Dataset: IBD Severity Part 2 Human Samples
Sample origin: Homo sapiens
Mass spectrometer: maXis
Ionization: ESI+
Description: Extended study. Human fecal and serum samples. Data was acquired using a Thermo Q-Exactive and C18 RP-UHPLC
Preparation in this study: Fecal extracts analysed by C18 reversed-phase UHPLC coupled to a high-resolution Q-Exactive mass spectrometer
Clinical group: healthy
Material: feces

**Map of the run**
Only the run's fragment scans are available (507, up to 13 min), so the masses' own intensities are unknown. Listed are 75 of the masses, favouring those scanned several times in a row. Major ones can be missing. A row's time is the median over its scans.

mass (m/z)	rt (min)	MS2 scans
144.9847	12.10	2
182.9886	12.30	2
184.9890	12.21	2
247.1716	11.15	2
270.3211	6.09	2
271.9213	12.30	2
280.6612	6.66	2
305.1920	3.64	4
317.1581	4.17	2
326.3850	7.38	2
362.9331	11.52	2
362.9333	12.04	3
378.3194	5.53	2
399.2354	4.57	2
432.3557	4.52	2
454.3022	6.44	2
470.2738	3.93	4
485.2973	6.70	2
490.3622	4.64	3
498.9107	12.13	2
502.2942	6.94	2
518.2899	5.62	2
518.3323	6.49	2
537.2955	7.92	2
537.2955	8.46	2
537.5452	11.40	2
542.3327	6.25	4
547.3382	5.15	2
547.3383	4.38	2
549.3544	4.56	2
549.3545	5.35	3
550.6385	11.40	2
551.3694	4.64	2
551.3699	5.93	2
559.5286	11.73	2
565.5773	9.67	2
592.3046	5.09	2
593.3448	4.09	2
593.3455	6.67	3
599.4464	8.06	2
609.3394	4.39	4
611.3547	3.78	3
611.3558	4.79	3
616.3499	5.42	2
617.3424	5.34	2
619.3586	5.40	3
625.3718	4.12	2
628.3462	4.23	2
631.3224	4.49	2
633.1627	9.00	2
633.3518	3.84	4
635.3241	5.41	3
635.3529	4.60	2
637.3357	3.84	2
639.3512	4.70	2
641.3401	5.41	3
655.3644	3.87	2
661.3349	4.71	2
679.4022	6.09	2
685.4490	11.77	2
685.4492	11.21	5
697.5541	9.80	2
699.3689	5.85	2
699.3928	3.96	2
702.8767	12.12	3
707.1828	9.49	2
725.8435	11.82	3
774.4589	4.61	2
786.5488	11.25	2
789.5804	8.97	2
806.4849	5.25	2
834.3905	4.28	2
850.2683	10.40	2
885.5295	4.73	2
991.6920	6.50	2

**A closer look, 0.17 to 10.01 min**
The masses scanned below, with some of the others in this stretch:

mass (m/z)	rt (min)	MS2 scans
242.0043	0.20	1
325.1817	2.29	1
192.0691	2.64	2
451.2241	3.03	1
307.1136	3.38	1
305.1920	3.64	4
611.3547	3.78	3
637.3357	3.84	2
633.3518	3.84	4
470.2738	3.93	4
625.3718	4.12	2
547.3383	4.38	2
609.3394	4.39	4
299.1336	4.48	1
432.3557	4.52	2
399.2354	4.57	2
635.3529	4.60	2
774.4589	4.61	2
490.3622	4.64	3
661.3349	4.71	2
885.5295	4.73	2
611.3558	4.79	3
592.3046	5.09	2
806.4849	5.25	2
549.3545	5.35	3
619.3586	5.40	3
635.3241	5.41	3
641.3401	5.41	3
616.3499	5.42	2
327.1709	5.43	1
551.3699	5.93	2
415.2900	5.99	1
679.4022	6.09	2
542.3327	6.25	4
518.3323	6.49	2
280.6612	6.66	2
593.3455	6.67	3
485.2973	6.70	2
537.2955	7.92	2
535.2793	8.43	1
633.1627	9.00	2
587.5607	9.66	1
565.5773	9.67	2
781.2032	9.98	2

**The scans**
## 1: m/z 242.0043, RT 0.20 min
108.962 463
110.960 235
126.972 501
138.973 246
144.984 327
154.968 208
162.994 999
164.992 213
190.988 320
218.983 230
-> Reads as inorganic or metal-containing ion.

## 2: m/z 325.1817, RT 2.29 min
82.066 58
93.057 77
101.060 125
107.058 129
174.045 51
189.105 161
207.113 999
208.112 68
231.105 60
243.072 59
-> Best ion formula, uncertain: C16H25N2O5+.
Peak formulas, by exact mass: 82.066: C5H8N+; 101.060: C5H9O2+; 107.058: C6H7N2+; 207.113: C11H15N2O2+; 208.112: C15H14N+

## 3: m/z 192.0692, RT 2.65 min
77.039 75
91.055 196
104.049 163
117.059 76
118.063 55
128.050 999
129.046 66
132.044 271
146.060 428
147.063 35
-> Reads as calcium adduct ion (CaC7H12N4+).

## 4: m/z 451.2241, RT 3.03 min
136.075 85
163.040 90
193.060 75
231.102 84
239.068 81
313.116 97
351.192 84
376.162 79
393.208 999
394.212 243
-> Best ion formula, uncertain: C21H31N4O7+. This scan alone may not settle the call.
Possible structures for C21H30N4O7 [M+H]+ (probability): CC(N)C(=O)NC(CC(=O)O)C(=O)NC(Cc1ccccc1)C(=O)NC(C(=O)O)C(C)C (in silico) 10%; other 90%
Peak formulas, by exact mass: 136.075: C8H10NO+; 163.040: C9H7O3+; 193.060: C9H9N2O3+; 231.102: C14H15O3+; 313.116: C12H17N4O6+; 351.192: C18H27N2O5+; 393.208: C19H29N4O5+

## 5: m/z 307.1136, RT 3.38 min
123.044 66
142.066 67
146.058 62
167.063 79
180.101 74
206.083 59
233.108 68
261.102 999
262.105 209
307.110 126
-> Best ion formula, uncertain: C18H15N2O3+.
Peak formulas, by exact mass: 123.044: C7H7O2+; 142.066: C10H8N+; 146.058: C9H8NO+; 233.108: C16H13N2+; 261.102: C17H13N2O+

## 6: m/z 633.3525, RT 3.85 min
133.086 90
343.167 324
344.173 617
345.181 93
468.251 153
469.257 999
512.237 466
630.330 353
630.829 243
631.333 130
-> Best ion formula, uncertain: C32H49N4O9+. Another ion of the same compound would help confirm this.

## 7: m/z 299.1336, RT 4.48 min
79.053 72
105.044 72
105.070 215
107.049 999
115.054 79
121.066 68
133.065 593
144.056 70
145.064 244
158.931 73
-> C18H19O4+; most likely C18H18O4 as [M+H]+. No structure assigned.
Peak formulas, by exact mass: 79.053: C6H7+; 105.070: C8H9+; 107.049: C7H7O+; 115.054: C9H7+; 121.066: C8H9O+; 133.065: C9H9O+; 145.064: C10H9O+

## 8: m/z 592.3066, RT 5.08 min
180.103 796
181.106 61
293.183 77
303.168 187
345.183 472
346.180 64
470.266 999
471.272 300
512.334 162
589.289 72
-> Best ion formula, uncertain: C33H42N3O7+. Another ion of the same compound would help confirm this.
Peak formulas, by exact mass: 180.103: C10H14NO2+; 293.183: C16H25N2O3+; 303.168: C17H23N2O3+; 345.183: C24H25O2+; 346.180: C23H24NO2+

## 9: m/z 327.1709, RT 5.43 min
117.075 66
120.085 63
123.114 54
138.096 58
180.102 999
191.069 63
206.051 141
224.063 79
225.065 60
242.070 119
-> Best ion formula, uncertain: C19H23N2O3+.
Peak formulas, by exact mass: 123.114: C9H15+; 180.102: C10H14NO2+; 191.069: C11H11O3+; 225.065: C13H9N2O2+

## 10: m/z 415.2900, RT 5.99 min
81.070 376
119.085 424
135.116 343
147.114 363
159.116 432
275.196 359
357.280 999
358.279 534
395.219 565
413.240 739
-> Best ion formula, uncertain: C26H39O4+. Possibly formed in the source.
Peak formulas, by exact mass: 81.070: C6H9+; 119.085: C9H11+; 135.116: C10H15+; 159.116: C12H15+; 275.196: C18H27O2+; 357.280: C24H37O2+

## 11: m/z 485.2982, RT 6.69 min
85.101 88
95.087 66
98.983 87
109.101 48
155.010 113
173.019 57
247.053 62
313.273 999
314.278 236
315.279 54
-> Best ion formula, uncertain: C24H47NaO6P+. Another ion of the same compound would help confirm this.
Peak formulas, by exact mass: 85.101: C6H13+; 95.087: C7H11+; 109.101: C8H13+; 313.273: C19H37O3+

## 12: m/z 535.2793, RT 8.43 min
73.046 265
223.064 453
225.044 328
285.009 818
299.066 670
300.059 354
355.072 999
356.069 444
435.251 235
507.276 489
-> Reads as siloxane background ion.

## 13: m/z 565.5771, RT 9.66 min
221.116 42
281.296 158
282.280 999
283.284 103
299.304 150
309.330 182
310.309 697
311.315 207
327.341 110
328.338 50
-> [M+H]+ of C36H72N2O2; probably N-[2-(hexadecanoylamino)ethyl]octadecanamide, CCCCCCCCCCCCCCCCCC(=O)NCCNC(=O)CCCCCCCCCCCCCCC or a near isomer. Class: Fatty Acyls.
Peak formulas, by exact mass: 281.296: C18H37N2+; 282.280: C18H36NO+; 299.304: C18H39N2O+; 310.309: C20H40NO+

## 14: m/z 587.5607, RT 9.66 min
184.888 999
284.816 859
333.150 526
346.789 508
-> Comes out with scan 13, and together they fit one molecule, C36H72N2O2, as [M+H]+ there and [M+Na]+ here. From this scan alone: Reads as inorganic or metal-containing ion. This scan alone may not settle the call.

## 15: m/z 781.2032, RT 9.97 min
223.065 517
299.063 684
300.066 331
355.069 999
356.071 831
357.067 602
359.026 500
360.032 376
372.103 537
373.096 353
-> Reads as siloxane background ion. This scan alone may not settle the call.

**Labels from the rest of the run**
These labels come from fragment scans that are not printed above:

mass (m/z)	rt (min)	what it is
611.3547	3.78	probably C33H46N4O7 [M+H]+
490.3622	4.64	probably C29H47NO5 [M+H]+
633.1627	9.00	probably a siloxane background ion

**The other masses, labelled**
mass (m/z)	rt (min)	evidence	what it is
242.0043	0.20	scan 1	probably an inorganic or metal-containing ion
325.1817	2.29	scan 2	tentatively C16H25N2O5+
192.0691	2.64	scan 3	probably a calcium adduct ion
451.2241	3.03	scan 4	tentatively C21H31N4O7+
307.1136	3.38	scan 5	tentatively C18H15N2O3+
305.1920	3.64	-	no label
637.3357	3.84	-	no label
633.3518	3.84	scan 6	tentatively C32H49N4O9+
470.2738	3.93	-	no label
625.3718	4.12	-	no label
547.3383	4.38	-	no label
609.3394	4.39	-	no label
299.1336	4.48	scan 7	probably C18H18O4 [M+H]+
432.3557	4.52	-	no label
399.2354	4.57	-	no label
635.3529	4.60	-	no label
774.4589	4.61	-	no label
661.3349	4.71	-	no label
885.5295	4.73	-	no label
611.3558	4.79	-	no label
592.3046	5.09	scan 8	tentatively C33H42N3O7+
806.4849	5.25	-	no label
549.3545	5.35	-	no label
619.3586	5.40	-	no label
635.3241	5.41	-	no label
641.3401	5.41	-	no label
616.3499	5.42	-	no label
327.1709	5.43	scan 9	tentatively C19H23N2O3+
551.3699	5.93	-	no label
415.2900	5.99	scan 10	tentatively C26H39O4+
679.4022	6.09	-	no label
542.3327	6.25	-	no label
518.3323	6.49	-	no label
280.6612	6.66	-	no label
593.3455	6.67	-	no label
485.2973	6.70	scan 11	tentatively C24H47NaO6P+
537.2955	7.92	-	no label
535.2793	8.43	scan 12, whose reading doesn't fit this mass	no label
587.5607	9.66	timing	probably [M+Na]+ of the molecule that gives 565.5773 (likely N-[2-(hexadecanoylamino)ethyl]octadecanamide or an isomer), usually a lab contaminant
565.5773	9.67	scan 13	likely N-[2-(hexadecanoylamino)ethyl]octadecanamide or an isomer, C36H72N2O2 [M+H]+, usually a lab contaminant
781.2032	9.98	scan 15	probably a siloxane background ion

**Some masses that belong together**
- At 9.67 min, 2 masses probably come from one molecule, likely N-[2-(hexadecanoylamino)ethyl]octadecanamide or an isomer (C36H72N2O2), usually a lab contaminant: 565.5773 [M+H]+ and 587.5607 [M+Na]+.